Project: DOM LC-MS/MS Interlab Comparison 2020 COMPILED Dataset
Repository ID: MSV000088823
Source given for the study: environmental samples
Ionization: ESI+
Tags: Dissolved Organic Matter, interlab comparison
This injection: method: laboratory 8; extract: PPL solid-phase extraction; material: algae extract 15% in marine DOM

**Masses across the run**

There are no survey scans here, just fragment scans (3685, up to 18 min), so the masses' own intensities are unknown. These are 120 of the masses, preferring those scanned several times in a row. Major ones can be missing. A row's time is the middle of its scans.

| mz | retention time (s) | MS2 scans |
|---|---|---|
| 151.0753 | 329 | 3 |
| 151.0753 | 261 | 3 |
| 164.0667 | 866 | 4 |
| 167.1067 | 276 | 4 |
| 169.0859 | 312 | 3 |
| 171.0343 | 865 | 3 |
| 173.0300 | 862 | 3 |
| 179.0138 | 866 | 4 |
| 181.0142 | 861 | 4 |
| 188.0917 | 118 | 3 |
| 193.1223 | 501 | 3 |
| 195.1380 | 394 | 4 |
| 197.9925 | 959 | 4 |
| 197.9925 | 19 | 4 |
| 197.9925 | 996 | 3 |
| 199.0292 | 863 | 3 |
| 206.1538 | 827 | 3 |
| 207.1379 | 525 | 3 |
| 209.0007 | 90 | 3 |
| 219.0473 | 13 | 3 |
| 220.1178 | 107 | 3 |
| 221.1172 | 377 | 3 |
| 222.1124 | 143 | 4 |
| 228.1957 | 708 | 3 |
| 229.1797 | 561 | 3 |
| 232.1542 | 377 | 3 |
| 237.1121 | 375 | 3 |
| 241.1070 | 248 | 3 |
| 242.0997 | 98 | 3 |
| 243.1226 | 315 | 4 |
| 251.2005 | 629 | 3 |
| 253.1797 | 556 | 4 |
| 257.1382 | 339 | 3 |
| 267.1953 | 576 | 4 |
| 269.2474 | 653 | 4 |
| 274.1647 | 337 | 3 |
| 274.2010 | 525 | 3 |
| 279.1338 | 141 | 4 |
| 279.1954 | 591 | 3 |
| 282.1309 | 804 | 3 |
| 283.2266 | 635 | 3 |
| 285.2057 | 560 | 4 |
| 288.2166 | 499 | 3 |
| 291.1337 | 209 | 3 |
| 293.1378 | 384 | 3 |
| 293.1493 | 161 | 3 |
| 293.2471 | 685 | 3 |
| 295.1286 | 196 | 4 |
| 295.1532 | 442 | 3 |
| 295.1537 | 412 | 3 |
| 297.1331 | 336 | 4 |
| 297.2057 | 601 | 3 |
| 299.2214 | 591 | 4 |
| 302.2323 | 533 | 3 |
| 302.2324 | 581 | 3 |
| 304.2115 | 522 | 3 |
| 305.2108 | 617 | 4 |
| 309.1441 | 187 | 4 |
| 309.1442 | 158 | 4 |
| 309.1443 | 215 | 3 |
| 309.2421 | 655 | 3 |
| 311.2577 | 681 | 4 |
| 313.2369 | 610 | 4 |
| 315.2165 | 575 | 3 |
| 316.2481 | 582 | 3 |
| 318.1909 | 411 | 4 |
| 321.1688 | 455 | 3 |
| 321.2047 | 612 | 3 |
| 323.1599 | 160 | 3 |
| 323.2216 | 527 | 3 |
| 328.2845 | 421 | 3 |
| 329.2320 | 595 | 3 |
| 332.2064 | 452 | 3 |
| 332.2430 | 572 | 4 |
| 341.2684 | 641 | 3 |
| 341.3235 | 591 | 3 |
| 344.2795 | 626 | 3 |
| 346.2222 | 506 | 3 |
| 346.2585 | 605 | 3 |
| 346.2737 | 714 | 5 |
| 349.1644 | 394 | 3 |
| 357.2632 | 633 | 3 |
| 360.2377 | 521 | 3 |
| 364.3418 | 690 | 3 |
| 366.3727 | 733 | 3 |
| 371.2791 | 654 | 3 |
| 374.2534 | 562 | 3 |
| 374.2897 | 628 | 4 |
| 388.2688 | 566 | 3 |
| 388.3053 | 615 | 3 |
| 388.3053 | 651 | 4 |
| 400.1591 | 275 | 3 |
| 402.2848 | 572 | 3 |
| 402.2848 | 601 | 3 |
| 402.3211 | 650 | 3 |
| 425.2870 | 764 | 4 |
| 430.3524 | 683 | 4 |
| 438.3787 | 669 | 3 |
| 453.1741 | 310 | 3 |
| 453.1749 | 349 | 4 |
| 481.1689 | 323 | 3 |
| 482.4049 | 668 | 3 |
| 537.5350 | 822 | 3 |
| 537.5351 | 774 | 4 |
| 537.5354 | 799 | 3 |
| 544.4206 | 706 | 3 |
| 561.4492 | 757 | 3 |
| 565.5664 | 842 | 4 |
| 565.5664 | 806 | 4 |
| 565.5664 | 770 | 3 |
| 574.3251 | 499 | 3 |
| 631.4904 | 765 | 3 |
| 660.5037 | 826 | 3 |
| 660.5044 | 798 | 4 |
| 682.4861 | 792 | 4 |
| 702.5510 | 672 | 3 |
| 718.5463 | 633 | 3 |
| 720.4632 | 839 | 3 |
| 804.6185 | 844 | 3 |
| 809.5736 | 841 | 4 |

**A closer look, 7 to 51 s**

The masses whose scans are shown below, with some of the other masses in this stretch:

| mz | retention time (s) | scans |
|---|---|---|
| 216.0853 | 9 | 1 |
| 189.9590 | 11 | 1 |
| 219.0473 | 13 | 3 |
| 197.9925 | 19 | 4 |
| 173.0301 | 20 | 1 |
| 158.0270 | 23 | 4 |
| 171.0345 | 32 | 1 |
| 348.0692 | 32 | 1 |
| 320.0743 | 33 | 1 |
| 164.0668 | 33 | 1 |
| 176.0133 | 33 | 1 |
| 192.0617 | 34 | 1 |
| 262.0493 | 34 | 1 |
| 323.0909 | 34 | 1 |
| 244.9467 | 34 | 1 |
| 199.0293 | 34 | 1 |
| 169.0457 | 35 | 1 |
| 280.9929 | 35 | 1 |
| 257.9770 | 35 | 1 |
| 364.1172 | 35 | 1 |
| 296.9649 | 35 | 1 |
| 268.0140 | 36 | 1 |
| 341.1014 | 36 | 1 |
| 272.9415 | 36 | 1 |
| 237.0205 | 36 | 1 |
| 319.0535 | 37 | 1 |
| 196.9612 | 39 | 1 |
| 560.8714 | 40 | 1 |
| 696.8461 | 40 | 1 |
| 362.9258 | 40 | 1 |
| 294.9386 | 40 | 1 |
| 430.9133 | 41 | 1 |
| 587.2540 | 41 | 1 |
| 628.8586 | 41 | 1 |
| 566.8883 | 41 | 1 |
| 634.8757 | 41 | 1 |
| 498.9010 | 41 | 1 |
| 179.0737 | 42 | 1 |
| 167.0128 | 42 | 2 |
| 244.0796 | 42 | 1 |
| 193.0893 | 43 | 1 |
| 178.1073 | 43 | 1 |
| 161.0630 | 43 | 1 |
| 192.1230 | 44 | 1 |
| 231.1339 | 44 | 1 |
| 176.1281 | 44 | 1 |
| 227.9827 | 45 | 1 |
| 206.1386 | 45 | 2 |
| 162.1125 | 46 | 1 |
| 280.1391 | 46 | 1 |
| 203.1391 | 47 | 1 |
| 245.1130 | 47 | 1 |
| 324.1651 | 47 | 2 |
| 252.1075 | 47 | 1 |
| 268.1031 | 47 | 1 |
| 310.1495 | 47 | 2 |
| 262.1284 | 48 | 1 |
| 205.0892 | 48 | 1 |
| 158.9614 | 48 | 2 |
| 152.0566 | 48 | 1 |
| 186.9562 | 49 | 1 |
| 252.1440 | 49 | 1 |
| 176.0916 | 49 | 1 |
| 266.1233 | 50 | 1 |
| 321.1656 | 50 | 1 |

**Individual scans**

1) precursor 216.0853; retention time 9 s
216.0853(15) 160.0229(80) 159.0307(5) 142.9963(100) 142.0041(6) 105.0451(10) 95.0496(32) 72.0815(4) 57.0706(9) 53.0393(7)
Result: Losses from the precursor: C4H8 to 160.0229. By mass alone: 105.0451 C6H5N2+, 95.0496 C6H7O+. Formula: undetermined. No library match.

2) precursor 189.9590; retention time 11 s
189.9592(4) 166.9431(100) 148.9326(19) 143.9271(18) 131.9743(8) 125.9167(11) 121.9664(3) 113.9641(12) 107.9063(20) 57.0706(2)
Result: Reads as inorganic or metal-containing ion.

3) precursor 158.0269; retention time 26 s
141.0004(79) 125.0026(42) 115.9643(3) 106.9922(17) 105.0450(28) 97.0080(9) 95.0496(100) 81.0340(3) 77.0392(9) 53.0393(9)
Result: The ion is C6H8NO2S+. Likely class: Benzene and substituted derivatives.
Annotated peaks:
- m/z 53.0393 C4H5+
- m/z 77.0392 C6H5+ (loss of H3NO2S)
- m/z 95.0496 C6H7O+ (loss of HNOS)
- m/z 141.0004 C6H5O2S+ (loss of NH3)

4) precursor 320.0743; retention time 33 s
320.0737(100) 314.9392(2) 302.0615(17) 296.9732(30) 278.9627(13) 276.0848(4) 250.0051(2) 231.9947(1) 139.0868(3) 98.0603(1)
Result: Losses from the precursor: CO2 to 276.0848. By mass alone: 139.0868 C7H11N2O+. Formula: undetermined. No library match.

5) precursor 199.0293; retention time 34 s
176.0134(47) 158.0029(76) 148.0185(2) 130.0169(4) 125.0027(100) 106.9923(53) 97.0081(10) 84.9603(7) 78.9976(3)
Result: Reads as calcium adduct ion (CaC8H7N4+). This scan alone may not settle the call.

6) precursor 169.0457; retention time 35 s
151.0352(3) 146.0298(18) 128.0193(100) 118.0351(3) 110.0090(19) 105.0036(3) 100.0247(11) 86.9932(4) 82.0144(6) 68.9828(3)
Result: Reads as magnesium adduct ion (MgC5H9N2O3+).

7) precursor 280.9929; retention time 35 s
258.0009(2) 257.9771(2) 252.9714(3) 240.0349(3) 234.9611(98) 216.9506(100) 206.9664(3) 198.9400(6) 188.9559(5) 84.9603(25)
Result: Reads as inorganic or metal-containing ion.

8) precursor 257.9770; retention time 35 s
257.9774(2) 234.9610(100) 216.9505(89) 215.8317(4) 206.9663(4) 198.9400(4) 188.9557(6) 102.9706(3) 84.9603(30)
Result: Reads as inorganic or metal-containing ion.

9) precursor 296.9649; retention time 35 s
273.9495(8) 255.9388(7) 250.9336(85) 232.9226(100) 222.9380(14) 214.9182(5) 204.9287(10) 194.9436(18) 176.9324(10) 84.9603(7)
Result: Reads as inorganic or metal-containing ion.

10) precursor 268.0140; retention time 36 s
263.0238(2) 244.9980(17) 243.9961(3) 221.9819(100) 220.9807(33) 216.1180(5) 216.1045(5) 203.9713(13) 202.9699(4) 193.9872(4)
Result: Reads as inorganic or metal-containing ion.

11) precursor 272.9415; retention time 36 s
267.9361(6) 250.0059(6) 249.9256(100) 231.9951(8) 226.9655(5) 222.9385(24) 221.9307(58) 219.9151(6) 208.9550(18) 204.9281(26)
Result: Reads as inorganic or metal-containing ion.

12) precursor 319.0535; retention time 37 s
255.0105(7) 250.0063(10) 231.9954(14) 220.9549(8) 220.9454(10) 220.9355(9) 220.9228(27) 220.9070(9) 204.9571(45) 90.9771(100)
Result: Reads as inorganic or metal-containing ion.

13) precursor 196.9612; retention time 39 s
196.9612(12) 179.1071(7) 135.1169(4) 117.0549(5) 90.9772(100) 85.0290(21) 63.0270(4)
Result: Reads as inorganic or metal-containing ion. This scan alone may not settle the call.

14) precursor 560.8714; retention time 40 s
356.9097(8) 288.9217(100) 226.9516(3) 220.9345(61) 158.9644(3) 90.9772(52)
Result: Reads as inorganic or metal-containing ion.

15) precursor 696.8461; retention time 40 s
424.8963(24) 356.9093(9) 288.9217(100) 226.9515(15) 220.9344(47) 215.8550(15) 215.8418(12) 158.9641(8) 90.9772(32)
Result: Reads as inorganic or metal-containing ion.

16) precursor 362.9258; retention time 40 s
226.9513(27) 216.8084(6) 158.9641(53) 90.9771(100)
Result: Reads as salt cluster ion.

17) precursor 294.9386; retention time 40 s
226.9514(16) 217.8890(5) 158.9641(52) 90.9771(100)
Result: Reads as salt cluster ion.

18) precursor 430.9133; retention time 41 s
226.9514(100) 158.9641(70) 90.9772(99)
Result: Reads as salt cluster ion.

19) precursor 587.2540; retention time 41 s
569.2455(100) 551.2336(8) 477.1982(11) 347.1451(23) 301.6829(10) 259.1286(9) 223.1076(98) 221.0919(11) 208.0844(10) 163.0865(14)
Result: Losses from the precursor: H2O to 569.2455. By mass alone: 163.0865 C9H11N2O+. Formula: undetermined. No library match.

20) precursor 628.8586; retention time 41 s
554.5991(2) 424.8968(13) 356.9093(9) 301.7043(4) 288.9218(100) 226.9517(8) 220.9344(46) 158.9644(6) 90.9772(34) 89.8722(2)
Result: Reads as inorganic or metal-containing ion.

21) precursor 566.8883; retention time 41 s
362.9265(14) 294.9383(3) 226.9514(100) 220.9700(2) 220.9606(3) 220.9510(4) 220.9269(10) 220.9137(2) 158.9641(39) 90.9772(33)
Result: Reads as salt cluster ion.

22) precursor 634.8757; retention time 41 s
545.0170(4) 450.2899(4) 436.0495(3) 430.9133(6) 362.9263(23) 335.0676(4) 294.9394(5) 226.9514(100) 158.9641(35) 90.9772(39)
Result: Reads as salt cluster ion.

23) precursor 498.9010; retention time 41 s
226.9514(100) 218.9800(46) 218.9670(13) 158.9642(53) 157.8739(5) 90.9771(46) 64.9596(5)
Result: Reads as salt cluster ion.

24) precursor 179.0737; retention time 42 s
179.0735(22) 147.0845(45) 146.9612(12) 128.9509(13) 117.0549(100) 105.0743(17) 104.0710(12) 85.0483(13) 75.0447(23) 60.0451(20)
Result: C7H15O3S+; most likely C7H15O3S as [M]+. No structure assigned.
Annotated peaks:
- m/z 75.0447 C3H7O2+
- m/z 105.0743 C5H13S+ (loss of C2H2O3)
- m/z 117.0549 C5H9O3+ (loss of C2H6S)
- m/z 179.0735 C7H15O3S+ (precursor)

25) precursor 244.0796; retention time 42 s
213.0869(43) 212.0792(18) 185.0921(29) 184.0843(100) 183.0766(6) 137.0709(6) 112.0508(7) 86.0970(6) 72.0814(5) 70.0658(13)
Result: Tentative composition C8H15NNaO6+. This scan alone may not settle the call. Much of the strong signal is not assigned to this ion.

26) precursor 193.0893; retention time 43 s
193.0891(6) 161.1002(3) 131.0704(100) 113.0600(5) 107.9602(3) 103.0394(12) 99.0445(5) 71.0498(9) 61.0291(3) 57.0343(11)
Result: C8H17O3S+; most likely C8H17O3S as [M]+. No structure assigned.
Chance of each structure for C8H17O3S [M]+:
- COC(=O)CC(O)CC[S+](C)C (in silico) 0.19
- other 0.81
Annotated peaks:
- m/z 57.0343 C3H5O+
- m/z 71.0498 C4H7O+
- m/z 99.0445 C5H7O2+
- m/z 103.0394 C4H7O3+ (loss of C4H10S)
- m/z 113.0600 C6H9O2+
- m/z 131.0704 C6H11O3+ (loss of C2H6S)
- m/z 193.0891 C8H17O3S+ (precursor)

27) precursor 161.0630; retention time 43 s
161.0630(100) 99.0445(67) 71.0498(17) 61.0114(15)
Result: Tentative composition C7H13O2S+.
Chance of each structure for C7H13O2S [M]+:
- [(E)-4-methoxy-4-oxobut-2-enyl]-dimethylsulfanium, COC(=O)C=CC[S+](C)C 0.10
- C=C(C[S+](C)C)C(=O)OC (in silico) 0.05
- CC(=O)C(=O)CC[S+](C)C (in silico) 0.04
- other 0.81
Annotated peaks:
- m/z 61.0114 C2H5S+
- m/z 71.0498 C4H7O+ (loss of C3H6OS)
- m/z 99.0445 C5H7O2+ (loss of C2H6S)
- m/z 161.0630 C7H13O2S+ (precursor)

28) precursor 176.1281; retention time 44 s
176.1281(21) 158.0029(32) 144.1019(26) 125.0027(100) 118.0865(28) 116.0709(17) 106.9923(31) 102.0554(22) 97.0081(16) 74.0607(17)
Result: The ion is C8H18NO3+. This scan alone may not settle the call. Much of the strong signal is not assigned to this ion.

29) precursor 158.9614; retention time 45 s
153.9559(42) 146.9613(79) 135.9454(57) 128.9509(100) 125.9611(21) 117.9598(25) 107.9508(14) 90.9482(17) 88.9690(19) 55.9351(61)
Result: Reads as salt cluster ion.

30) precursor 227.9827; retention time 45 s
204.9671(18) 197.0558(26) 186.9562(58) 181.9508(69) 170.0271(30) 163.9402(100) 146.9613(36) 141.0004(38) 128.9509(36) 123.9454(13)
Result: Reads as inorganic or metal-containing ion.

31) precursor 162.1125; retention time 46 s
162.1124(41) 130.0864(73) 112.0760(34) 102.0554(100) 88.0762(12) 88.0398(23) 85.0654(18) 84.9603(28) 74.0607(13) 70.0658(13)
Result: The ion is C7H16NO3+.
Annotated peaks:
- m/z 70.0658 C4H8N+ (loss of C3H8O3)
- m/z 74.0607 C3H8NO+ (loss of C4H8O2)
- m/z 85.0654 C5H9O+ (loss of C2H7NO2)
- m/z 88.0398 C3H6NO2+ (loss of C4H10O)
- m/z 88.0762 C4H10NO+ (loss of C3H6O2)
- m/z 102.0554 C4H8NO2+ (loss of C3H8O)
- m/z 112.0760 C6H10NO+
- m/z 130.0864 C6H12NO2+ (loss of CH4O)
- m/z 162.1124 C7H16NO3+ (precursor)

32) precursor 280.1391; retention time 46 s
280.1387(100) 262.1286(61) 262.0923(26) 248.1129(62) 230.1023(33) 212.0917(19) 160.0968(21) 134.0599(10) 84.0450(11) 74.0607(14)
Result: Tentative composition C11H22NO7+. This scan alone may not settle the call.
Chance of each structure for C11H21NO7 [M+H]+:
- COC1OC(C)C(NC(=O)C(O)CCO)C(O)C1O 0.16
- O=CC(NCCCCC(=O)O)C(O)C(O)C(O)CO 0.04
- COC1C(O)OC(C)C(NC(=O)C(O)CCO)C1O 0.04
- other 0.76
Annotated peaks:
- m/z 74.0607 C3H8NO+
- m/z 84.0450 C4H6NO+
- m/z 134.0599 C8H8NO+
- m/z 160.0968 C7H14NO3+
- m/z 212.0917 C10H14NO4+
- m/z 230.1023 C10H16NO5+
- m/z 248.1129 C10H18NO6+ (loss of CH4O)
- m/z 262.1286 C11H20NO6+ (loss of H2O)
- m/z 280.1387 C11H22NO7+ (precursor)

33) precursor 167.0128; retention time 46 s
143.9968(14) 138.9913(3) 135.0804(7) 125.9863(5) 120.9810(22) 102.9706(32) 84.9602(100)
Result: Reads as inorganic or metal-containing ion.

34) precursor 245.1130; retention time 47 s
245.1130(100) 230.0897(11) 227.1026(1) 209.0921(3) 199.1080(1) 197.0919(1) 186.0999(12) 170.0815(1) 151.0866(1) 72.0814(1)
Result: [M+H]+ of C10H16N2O5, probably Palythine, COC1=C(NCC(=O)O)CC(O)(CO)CC1=N.
Chance of each structure for C10H16N2O5 [M+H]+:
- Palythine, COC1=C(NCC(=O)O)CC(O)(CO)CC1=N 0.79
- other 0.21
Annotated peaks:
- m/z 72.0814 C4H10N+
- m/z 151.0866 C8H11N2O+ (loss of C2H6O4)
- m/z 170.0815 C8H12NO3+ from *C1=C(OC)C(=N)CC(O)(CO)C1
- m/z 197.0919 C9H13N2O3+ (loss of CH4O2)
- m/z 199.1080 C9H15N2O3+ (loss of CH2O2)
- m/z 209.0921 C10H13N2O3+ (loss of 2 H2O)
- m/z 227.1026 C10H15N2O4+ (loss of H2O)
- m/z 230.0897 C9H14N2O5+•
- m/z 245.1130 C10H17N2O5+ (precursor)

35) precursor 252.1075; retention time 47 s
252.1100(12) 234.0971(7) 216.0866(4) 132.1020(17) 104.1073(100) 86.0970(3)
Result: C9H18NO7+; most likely C9H17NO7 as [M+H]+. No structure assigned. This scan alone may not settle the call.
Annotated peaks:
- m/z 104.1073 C5H14NO+
- m/z 132.1020 C6H14NO2+
- m/z 216.0866 C9H14NO5+ (loss of 2 H2O)
- m/z 234.0971 C9H16NO6+ (loss of H2O)
- m/z 252.1100 C9H18NO7+ (precursor)

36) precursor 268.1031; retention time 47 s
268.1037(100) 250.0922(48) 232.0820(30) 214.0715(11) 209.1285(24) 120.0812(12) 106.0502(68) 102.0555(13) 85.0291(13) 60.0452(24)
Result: Tentative composition C9H18NO8+.
Chance of each structure for C9H17NO8 [M+H]+:
- Neuraminic acid, NC1C(O)CC(O)(C(=O)O)OC1C(O)C(O)CO 0.23
- O=C(NC1OC(CO)C(O)C(O)C1O)C(O)CO 0.05
- NC(COCC1OC(O)C(O)C(O)C1O)C(=O)O 0.04
- N-(1-Deoxy-1-fructosyl)serine, O=C(O)C(CO)NCC1(O)OC(CO)C(O)C1O 0.04
- other 0.64
Annotated peaks:
- m/z 60.0452 C2H6NO+
- m/z 85.0291 C4H5O2+
- m/z 102.0555 C4H8NO2+
- m/z 106.0502 C3H8NO3+
- m/z 120.0812 C8H10N+
- m/z 214.0715 C9H12NO5+ (loss of 3 H2O)
- m/z 232.0820 C9H14NO6+ (loss of 2 H2O)
- m/z 250.0922 C9H16NO7+ (loss of H2O)
- m/z 268.1037 C9H18NO8+ (precursor)

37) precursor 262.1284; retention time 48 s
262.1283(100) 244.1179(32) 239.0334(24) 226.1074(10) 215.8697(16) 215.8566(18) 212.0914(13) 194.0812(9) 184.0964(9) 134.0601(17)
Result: C11H20NO6+; most likely C11H19NO6 as [M+H]+. No structure assigned.
Chance of each structure for C11H19NO6 [M+H]+:
- Mycosporine serinol, COC1=C(NC(CO)CO)CC(O)(CO)CC1=O 0.43
- CC(=O)NC1C(O)CC2(CO)COC(CO)C1O2 0.04
- other 0.53
Annotated peaks:
- m/z 134.0601 C8H8NO+
- m/z 184.0964 C9H14NO3+ (loss of C2H6O3)
- m/z 194.0812 C10H12NO3+
- m/z 212.0914 C10H14NO4+
- m/z 226.1074 C11H16NO4+ (loss of 2 H2O)
- m/z 244.1179 C11H18NO5+ (loss of H2O)
- m/z 262.1283 C11H20NO6+ (precursor)

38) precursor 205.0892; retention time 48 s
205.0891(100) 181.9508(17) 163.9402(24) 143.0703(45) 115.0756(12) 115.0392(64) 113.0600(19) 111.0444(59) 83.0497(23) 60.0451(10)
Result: By mass alone: 143.0703 C7H11O3+, 115.0756 C6H11O2+, 115.0392 C5H7O3+, 113.0600 C6H9O2+, 83.0497 C5H7O+. Formula: undetermined. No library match.

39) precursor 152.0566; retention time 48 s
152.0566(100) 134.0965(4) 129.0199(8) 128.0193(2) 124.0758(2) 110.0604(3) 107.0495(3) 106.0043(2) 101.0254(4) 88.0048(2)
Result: Tentative composition C5H6N5O+.

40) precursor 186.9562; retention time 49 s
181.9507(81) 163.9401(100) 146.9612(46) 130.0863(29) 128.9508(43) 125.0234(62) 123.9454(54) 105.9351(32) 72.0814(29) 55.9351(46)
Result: Reads as inorganic or metal-containing ion.

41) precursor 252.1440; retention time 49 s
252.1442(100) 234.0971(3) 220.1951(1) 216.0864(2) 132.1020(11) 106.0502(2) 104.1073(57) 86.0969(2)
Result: Tentative composition C10H22NO6+.
Annotated peaks:
- m/z 104.1073 C5H14NO+
- m/z 132.1020 C6H14NO2+
- m/z 252.1442 C10H22NO6+ (precursor)

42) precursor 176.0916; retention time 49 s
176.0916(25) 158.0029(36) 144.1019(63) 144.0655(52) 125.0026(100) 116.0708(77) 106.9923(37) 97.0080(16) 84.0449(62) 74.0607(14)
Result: C7H14NO4+; most likely C7H13NO4 as [M+H]+. No structure assigned.
Chance of each structure for C7H13NO4 [M+H]+:
- dimethyl 2-aminopentanedioate, COC(=O)CCC(N)C(=O)OC 0.39
- Poly(gamma-ethyl L-glutamate), CCOC(=O)CCC(N)C(=O)O 0.04
- other 0.57
Annotated peaks:
- m/z 74.0607 C3H8NO+
- m/z 84.0449 C4H6NO+ (loss of C3H8O3)
- m/z 116.0708 C5H10NO2+ (loss of C2H4O2)
- m/z 144.0655 C6H10NO3+ (loss of CH4O)
- m/z 176.0916 C7H14NO4+ (precursor)

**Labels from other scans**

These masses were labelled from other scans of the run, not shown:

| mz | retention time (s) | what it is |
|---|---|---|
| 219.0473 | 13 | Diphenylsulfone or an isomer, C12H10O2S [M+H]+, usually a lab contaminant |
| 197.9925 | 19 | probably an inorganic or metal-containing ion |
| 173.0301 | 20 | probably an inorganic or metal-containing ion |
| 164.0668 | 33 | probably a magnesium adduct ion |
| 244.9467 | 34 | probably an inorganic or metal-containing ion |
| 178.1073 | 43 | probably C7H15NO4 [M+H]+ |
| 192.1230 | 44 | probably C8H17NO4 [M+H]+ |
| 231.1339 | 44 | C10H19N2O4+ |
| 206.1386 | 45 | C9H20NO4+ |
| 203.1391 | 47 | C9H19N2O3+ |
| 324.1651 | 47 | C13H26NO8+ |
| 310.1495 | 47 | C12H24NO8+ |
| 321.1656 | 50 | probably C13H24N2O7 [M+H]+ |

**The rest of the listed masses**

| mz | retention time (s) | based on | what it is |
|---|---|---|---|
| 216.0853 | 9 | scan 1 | no label |
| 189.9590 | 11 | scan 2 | probably an inorganic or metal-containing ion |
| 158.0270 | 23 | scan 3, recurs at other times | C6H8NO2S+ (perhaps background, or a peak's tail) |
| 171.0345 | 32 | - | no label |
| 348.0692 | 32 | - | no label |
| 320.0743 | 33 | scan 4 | no label |
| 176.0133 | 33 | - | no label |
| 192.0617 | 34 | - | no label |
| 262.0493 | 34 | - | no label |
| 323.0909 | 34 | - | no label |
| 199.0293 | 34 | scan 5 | probably a calcium adduct ion |
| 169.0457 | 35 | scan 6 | probably a magnesium adduct ion |
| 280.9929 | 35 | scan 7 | probably an inorganic or metal-containing ion |
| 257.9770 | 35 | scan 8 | probably an inorganic or metal-containing ion |
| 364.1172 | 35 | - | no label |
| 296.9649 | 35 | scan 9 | probably an inorganic or metal-containing ion |
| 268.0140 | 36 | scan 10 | probably an inorganic or metal-containing ion |
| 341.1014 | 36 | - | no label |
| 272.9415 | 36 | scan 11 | probably an inorganic or metal-containing ion |
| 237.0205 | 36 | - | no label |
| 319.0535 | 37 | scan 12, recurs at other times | probably an inorganic or metal-containing ion (perhaps background, or a peak's tail) |
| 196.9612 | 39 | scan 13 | probably an inorganic or metal-containing ion |
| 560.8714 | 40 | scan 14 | probably an inorganic or metal-containing ion |
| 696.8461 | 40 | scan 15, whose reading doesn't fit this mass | no label |
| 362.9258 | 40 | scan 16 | probably a salt cluster ion |
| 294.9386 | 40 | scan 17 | probably a salt cluster ion |
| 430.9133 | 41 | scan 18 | probably a salt cluster ion |
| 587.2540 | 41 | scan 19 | no label |
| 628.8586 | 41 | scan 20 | probably an inorganic or metal-containing ion |
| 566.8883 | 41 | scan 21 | probably a salt cluster ion |
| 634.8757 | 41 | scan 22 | probably a salt cluster ion |
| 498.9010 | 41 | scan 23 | probably a salt cluster ion |
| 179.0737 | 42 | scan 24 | probably C7H15O3S [M]+ |
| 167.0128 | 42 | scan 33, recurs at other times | probably an inorganic or metal-containing ion (perhaps background, or a peak's tail) |
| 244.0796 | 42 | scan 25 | tentatively C8H15NNaO6+ (the spectrum may be mixed) |
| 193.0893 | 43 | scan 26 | probably C8H17O3S [M]+ |
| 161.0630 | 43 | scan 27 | tentatively C7H13O2S+ |
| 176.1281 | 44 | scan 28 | probably C8H18NO3+ (the spectrum may be mixed) |
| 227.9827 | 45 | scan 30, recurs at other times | probably an inorganic or metal-containing ion (perhaps background, or a peak's tail) |
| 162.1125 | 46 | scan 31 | C7H16NO3+ |
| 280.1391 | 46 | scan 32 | tentatively C11H22NO7+ |
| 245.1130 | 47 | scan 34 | likely Palythine, C10H16N2O5 [M+H]+ |
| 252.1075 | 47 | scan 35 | probably C9H17NO7 [M+H]+ |
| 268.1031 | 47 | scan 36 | tentatively C9H18NO8+ |
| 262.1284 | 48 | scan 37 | probably C11H19NO6 [M+H]+ |
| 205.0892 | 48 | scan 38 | no label |
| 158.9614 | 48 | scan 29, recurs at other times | probably a salt cluster ion (perhaps background, or a peak's tail) |
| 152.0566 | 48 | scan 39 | tentatively C5H6N5O+ |
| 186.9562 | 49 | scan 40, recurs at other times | probably an inorganic or metal-containing ion (perhaps background, or a peak's tail) |
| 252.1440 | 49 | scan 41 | tentatively C10H22NO6+ |
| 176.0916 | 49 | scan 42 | probably C7H13NO4 [M+H]+ |
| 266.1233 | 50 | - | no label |